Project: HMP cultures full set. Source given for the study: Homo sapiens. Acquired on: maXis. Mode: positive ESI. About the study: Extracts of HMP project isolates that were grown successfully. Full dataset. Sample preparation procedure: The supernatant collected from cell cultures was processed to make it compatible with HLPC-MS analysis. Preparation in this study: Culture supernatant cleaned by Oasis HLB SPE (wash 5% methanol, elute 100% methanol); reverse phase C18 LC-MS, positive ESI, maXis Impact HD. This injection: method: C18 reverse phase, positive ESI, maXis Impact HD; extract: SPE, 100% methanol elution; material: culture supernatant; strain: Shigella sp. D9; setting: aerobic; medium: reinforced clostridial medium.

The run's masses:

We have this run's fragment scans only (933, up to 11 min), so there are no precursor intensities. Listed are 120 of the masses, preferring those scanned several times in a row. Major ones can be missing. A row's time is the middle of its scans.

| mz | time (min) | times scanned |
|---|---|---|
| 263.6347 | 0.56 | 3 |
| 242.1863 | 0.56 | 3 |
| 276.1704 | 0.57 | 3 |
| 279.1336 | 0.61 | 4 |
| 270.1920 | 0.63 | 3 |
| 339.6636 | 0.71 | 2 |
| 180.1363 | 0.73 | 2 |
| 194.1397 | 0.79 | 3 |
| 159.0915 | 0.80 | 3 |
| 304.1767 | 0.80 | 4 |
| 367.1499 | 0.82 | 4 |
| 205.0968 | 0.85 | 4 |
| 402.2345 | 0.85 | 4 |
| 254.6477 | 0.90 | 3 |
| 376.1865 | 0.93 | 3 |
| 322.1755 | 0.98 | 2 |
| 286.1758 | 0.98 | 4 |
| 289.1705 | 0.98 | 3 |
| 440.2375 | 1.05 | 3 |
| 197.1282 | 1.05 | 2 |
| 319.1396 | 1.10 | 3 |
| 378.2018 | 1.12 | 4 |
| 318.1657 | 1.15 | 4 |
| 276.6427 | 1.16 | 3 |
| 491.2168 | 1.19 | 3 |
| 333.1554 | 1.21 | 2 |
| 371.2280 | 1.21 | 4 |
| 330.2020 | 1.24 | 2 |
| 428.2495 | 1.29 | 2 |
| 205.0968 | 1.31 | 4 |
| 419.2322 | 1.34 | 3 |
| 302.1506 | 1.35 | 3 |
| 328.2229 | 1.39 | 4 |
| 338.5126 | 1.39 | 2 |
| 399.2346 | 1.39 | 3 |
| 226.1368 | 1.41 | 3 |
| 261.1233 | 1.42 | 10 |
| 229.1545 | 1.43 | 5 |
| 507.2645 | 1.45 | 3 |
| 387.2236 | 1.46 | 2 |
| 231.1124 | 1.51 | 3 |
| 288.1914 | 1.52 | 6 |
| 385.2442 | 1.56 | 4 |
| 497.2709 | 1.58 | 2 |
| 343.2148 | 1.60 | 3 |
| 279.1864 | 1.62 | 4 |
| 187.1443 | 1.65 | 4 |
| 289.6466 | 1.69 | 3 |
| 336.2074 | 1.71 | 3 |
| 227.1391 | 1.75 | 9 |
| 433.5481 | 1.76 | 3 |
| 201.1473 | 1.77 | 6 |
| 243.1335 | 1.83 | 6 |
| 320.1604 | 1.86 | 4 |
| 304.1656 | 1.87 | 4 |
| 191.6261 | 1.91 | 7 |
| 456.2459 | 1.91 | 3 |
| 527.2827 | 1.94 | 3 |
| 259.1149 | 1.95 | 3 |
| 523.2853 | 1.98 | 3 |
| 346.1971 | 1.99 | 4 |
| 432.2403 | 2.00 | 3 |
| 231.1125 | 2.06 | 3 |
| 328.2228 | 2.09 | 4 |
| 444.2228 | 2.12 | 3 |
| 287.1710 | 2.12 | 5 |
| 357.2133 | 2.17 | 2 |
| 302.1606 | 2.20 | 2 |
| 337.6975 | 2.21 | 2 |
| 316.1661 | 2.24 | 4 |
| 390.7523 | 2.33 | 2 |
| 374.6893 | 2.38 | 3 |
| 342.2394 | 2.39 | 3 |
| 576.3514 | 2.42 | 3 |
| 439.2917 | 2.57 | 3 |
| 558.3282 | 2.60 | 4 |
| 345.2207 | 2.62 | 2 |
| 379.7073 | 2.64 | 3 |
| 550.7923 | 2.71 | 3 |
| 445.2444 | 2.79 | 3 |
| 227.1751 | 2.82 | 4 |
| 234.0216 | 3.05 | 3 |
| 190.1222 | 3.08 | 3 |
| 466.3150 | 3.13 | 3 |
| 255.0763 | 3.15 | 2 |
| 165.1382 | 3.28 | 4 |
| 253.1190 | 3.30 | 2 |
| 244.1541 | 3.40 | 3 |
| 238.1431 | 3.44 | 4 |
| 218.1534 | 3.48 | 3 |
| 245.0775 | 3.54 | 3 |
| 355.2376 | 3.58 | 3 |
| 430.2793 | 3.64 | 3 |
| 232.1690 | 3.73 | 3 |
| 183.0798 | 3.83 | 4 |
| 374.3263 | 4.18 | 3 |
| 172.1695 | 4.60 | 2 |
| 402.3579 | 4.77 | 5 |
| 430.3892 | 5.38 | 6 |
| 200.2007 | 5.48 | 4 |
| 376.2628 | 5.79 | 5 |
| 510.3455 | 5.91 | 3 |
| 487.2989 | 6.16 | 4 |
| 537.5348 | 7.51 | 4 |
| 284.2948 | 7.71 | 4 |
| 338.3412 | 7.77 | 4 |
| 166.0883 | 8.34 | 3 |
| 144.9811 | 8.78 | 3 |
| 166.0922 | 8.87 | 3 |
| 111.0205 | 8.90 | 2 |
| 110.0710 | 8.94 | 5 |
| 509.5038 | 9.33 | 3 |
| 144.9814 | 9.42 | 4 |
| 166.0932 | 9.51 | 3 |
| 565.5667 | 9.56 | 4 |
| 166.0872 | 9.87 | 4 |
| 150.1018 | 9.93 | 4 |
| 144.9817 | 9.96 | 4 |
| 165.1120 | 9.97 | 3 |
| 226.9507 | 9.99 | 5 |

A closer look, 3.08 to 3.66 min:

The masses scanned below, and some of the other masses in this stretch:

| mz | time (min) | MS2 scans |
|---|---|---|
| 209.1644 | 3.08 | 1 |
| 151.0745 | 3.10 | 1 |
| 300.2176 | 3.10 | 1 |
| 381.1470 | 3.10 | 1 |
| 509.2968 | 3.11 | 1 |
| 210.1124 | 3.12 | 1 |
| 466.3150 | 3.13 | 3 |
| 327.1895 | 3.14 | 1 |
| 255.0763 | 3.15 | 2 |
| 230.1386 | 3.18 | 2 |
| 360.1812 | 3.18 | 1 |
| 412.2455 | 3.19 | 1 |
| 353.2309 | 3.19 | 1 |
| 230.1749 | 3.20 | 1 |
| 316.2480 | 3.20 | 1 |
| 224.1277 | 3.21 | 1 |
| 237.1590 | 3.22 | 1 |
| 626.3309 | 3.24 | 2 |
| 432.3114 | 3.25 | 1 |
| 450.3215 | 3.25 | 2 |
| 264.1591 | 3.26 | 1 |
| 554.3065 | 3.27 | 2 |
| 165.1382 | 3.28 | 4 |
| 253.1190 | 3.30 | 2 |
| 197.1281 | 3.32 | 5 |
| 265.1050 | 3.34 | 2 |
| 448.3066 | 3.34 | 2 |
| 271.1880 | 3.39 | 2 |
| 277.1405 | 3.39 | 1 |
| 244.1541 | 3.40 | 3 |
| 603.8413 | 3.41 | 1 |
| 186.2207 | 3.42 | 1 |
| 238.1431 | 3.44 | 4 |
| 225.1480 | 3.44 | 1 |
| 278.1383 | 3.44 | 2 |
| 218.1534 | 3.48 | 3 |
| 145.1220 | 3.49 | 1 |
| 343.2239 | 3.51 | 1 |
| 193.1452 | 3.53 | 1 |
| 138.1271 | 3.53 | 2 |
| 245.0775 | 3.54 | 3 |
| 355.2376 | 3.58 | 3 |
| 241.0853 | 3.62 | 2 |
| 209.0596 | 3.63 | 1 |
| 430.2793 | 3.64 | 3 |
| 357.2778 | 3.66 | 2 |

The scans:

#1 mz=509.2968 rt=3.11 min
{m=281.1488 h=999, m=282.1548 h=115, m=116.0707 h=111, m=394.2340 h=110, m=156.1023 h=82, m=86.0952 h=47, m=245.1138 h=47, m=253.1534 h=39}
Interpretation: Small ions: 156.1023 C8H14NO2+, 116.0707 C5H10NO2+.

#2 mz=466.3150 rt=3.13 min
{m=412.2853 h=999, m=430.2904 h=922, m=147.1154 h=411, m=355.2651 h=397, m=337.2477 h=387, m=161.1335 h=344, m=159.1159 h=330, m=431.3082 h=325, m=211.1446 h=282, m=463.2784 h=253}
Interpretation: Composition C26H44NO6+; not identified further. Likely class: Steroids and steroid derivatives.

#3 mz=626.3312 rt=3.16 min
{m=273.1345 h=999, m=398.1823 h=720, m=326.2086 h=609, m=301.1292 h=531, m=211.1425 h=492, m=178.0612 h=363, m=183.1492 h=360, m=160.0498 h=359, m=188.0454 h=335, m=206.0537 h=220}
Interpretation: Ion C31H44N7O7+, likely [M+H]+ of C31H43N7O7; structure open. Likely class: Carboxylic acids and derivatives.

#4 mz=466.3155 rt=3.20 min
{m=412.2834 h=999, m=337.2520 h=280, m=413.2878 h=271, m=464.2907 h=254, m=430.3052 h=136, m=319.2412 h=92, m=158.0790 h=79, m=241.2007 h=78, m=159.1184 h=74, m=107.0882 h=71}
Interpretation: Composition C26H44NO6+; not identified further. Likely class: Steroids and steroid derivatives.

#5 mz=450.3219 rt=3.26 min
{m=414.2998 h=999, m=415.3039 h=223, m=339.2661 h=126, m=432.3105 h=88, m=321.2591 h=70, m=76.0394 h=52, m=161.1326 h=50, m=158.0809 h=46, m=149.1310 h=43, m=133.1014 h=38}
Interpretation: Formula C26H43NO5, ion [M+H]+. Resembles Glycoursodeoxycholic acid (CC(CCC(=O)NCC(=O)O)C1CCC2C3C(O)CC4CC(O)CCC4(C)C3CCC12C) but not peak for peak; possibly an isomer. Could also be Glycohyodeoxycholic acid (CC(CCC(=O)NCC(=O)O)C1CCC2C3CC(O)C4CC(O)CCC4(C)C3CCC12C).

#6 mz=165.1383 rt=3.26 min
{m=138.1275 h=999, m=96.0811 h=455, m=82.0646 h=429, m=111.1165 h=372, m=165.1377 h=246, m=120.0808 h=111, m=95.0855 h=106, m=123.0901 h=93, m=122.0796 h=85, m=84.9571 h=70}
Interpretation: Ion C10H17N2+, likely [M+H]+ of C10H16N2; structure open.

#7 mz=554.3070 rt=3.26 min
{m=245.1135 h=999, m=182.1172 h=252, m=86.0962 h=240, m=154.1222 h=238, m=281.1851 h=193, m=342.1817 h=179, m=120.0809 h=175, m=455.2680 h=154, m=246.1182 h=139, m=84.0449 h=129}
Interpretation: Small ions: 86.0962 C5H12N+, 84.0449 C4H6NO+.

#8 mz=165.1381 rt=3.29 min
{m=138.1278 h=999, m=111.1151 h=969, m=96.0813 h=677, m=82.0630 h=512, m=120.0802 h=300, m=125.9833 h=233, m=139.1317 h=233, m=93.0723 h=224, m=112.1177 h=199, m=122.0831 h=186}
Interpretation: Ion C10H17N2+, likely [M+H]+ of C10H16N2; structure open. A better scan would help confirm this.

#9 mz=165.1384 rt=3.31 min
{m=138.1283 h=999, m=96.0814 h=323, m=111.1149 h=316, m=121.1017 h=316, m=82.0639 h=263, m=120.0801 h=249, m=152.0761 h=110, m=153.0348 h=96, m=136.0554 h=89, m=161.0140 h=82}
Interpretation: Ion C10H17N2+, likely [M+H]+ of C10H16N2; structure open. A better scan would help confirm this.

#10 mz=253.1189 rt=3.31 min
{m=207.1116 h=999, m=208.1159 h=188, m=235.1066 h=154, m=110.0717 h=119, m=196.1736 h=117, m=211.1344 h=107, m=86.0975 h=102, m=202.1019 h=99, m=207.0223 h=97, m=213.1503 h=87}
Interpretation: Ion C12H17N2O4+, likely [M+H]+ of C12H16N2O4; structure open.

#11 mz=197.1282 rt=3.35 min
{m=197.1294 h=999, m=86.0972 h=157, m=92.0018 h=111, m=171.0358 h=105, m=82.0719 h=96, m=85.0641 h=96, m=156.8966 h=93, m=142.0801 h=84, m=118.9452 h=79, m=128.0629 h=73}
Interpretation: Small ions: 86.0972 C5H12N+.

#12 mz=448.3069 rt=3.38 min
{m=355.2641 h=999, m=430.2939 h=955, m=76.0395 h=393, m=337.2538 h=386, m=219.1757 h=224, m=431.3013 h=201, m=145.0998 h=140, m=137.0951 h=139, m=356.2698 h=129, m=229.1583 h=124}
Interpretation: Ion C26H42NO5+, likely [M+H]+ of C26H41NO5; structure open. Likely class: Steroids and steroid derivatives.
Ranked candidates for C26H41NO5 [M+H]+: 0.13 7-oxo-glycolithocholate, CC(CCC(=O)NCC(=O)O)C1CCC2C3C(=O)CC4CC(O)CCC4(C)C3CCC12C; 0.04 CC(CCC(=O)NCC(=O)O)C1CCC2C3CC(=O)C4CC(O)CCC4(C)C3CCC12C (in silico); 0.83 none of these

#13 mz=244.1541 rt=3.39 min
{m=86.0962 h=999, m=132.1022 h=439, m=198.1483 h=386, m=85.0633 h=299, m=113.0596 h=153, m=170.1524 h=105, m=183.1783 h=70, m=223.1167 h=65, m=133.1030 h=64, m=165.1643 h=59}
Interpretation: Composition C12H22NO4+; not identified further.

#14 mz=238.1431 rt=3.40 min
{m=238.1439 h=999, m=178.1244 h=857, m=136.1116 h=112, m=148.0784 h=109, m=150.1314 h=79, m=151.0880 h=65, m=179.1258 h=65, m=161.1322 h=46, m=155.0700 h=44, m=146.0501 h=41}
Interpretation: Composition C13H20NO3+; not identified further. A better scan would help confirm this.

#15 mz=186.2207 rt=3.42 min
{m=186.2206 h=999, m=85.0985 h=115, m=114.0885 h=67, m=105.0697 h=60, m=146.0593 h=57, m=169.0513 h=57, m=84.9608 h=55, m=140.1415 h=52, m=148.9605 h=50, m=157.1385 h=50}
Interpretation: Tentative composition C12H28N+. A better scan would help confirm this.

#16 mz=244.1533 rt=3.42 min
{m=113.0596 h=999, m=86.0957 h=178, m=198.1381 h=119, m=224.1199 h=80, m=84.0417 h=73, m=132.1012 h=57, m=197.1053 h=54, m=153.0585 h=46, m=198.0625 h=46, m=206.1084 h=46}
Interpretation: Tentative composition C12H22NO4+. Likely class: Carboxylic acids and derivatives.

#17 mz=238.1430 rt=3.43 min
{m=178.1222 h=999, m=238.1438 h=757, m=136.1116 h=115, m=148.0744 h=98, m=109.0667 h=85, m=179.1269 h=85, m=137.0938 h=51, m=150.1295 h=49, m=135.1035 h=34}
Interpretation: Ion C13H20NO3+, likely [M+H]+ of C13H19NO3; structure open.

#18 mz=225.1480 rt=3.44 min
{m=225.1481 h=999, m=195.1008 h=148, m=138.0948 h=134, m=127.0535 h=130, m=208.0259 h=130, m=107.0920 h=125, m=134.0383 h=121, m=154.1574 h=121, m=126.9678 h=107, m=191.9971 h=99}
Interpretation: Tentative composition C13H21O3+.

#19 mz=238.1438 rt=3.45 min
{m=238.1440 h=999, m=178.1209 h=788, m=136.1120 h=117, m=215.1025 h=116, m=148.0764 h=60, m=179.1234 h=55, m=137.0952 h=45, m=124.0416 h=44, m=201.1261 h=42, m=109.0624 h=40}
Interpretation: Ion C13H20NO3+, likely [M+H]+ of C13H19NO3; structure open.

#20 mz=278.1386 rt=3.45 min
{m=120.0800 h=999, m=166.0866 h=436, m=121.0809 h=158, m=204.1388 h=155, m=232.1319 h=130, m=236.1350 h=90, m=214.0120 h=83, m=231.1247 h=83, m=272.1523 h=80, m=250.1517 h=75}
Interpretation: Ion C15H20NO4+, likely [M+H]+ of C15H19NO4; structure open. A better scan would help confirm this.

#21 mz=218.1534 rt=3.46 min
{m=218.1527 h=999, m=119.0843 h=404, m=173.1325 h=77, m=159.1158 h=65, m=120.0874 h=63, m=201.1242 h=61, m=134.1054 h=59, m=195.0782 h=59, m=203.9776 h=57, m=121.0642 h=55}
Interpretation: Ion C14H20NO+, likely [M+H]+ of C14H19NO; structure open.

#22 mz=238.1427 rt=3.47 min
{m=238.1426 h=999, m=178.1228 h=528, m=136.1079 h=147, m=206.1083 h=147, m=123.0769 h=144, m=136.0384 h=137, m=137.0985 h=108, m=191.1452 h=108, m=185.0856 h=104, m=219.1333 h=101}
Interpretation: Tentative composition C13H20NO3+. A better scan would help confirm this.

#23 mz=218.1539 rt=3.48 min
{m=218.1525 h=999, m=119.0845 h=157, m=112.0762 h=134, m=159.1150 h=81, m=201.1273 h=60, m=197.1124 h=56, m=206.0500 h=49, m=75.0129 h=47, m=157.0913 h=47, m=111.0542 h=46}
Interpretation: Ion C14H20NO+, likely [M+H]+ of C14H19NO; structure open.

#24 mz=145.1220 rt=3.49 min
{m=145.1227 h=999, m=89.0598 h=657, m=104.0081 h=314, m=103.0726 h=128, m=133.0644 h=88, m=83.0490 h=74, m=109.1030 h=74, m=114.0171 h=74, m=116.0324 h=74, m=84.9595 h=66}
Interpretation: Ion C8H17O2+, likely [M+H]+ of C8H16O2; structure open.

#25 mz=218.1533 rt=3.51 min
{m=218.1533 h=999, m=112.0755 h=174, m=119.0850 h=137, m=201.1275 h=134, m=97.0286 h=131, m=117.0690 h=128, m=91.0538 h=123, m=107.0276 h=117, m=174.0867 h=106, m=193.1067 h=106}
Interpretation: Ion C14H20NO+, likely [M+H]+ of C14H19NO; structure open.

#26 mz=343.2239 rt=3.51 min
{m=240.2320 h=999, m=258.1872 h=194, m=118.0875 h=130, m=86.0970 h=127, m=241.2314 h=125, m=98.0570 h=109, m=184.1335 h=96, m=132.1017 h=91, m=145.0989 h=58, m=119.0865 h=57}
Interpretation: Ion C17H31N2O5+, likely [M+H]+ of C17H30N2O5; structure open. Likely class: Carboxylic acids and derivatives. A better scan would help confirm this.

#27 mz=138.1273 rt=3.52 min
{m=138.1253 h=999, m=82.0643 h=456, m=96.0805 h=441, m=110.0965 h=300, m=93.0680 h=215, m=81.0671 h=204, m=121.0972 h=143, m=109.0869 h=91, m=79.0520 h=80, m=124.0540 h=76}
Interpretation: Candidate ion formulas, none certain: C9H16N+ 0.87. Top candidate: [M+H]+ of C9H15N. Precursor loses C2H4 to 110.0965, C3H6 to 96.0805, C2H7N to 93.0680, C4H8 to 82.0643. Small ions: 110.0965 C7H12N+, 96.0805 C6H10N+, 82.0643 C5H8N+.

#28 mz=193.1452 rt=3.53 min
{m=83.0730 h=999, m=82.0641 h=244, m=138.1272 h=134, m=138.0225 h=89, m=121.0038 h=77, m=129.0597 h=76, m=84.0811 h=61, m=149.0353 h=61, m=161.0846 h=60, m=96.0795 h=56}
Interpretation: Ion C10H17N4+, likely [M+H]+ of C10H16N4; structure open. A better scan would help confirm this.

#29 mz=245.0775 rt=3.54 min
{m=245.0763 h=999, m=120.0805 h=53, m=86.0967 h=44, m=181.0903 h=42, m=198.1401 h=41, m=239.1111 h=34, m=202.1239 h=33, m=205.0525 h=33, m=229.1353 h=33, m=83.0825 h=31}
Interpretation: Small ions: 86.0967 C5H12N+.

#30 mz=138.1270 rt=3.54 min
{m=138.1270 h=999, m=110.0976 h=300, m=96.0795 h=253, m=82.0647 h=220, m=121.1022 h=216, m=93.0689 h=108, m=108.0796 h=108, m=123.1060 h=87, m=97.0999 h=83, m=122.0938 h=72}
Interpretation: Composition C9H16N+; not identified further. A better scan would help confirm this.
Ranked candidates for C9H15N [M+H]+: 0.13 2,4,4-trimethyl-7-azabicyclo[4.1.0]hept-2-ene, CC1=CC(C)(C)CC2NC12; 0.07 5-ethyl-4-propan-2-ylidene-2,3-dihydropyrrole, CCC1=NCCC1=C(C)C; 0.03 5-(2-methylpropylidene)-3,4-dihydro-2H-pyridine, CC(C)C=C1C=NCCC1; 0.77 none of these

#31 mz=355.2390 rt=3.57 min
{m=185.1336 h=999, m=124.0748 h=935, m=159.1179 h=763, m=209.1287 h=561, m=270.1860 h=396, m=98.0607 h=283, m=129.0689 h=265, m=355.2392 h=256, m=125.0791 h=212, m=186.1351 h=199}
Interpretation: Tentative composition C22H31N2O2+.

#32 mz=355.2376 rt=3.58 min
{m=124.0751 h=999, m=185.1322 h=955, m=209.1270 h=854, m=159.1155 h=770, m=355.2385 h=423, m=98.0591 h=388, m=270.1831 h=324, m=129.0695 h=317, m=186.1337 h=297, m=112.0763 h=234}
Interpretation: Tentative composition C22H31N2O2+.

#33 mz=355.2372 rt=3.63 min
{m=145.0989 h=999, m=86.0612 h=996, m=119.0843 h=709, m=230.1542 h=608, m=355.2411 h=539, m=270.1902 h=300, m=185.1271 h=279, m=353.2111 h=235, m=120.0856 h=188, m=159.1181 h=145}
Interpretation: No confident match or formula.

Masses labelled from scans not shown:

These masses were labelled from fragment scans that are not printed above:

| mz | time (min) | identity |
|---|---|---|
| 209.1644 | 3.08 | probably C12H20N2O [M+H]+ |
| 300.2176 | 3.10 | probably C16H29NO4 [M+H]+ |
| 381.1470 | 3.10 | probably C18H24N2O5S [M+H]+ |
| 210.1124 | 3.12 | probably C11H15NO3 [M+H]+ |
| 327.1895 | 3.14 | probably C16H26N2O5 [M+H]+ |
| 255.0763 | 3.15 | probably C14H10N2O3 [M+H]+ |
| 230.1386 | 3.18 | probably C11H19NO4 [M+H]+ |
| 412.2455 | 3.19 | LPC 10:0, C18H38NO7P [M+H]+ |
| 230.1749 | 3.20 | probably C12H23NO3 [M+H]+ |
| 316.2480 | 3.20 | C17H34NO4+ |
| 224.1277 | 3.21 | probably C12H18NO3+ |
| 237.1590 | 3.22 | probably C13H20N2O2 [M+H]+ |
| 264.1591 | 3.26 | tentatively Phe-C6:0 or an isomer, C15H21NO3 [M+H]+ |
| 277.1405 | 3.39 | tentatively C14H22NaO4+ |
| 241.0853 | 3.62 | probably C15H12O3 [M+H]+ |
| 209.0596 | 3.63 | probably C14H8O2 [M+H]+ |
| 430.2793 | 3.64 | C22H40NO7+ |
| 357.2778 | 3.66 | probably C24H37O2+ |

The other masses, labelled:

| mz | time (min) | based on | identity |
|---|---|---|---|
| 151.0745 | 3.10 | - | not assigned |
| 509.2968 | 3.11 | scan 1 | not assigned |
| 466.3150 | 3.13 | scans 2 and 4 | C26H44NO6+ |
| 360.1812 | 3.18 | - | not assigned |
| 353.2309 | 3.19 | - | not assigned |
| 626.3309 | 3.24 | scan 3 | probably C31H43N7O7 [M+H]+ |
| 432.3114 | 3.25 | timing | probably [M+H-H2O]+ of the molecule that gives 450.3215 (tentatively Glycoursodeoxycholic acid or an isomer) |
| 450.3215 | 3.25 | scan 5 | tentatively Glycoursodeoxycholic acid or an isomer, C26H43NO5 [M+H]+ |
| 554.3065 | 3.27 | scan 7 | not assigned |
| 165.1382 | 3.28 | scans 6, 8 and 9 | probably C10H16N2 [M+H]+ |
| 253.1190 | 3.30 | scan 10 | probably C12H16N2O4 [M+H]+ |
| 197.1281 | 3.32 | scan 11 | not assigned |
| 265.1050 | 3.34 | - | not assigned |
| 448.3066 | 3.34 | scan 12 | probably C26H41NO5 [M+H]+ |
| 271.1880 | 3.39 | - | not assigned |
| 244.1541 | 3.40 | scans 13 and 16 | C12H22NO4+ |
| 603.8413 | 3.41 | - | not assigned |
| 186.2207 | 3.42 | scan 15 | tentatively C12H28N+ |
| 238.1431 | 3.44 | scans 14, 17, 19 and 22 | probably C13H19NO3 [M+H]+ |
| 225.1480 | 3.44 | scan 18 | tentatively C13H21O3+ |
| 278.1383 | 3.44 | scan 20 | probably C15H19NO4 [M+H]+ |
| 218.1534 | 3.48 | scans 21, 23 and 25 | probably C14H19NO [M+H]+ |
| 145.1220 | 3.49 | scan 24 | probably C8H16O2 [M+H]+ |
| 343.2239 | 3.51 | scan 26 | probably C17H30N2O5 [M+H]+ |
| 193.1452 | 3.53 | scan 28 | probably C10H16N4 [M+H]+ |
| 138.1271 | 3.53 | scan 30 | probably C9H16N+ |
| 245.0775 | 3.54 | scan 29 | not assigned |
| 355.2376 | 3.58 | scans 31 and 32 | tentatively C22H31N2O2+ |

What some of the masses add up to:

- At 3.25 min, 2 masses probably come from one molecule, tentatively Glycoursodeoxycholic acid or an isomer (C26H43NO5): 450.3215 [M+H]+ and 432.3114 [M+H-H2O]+.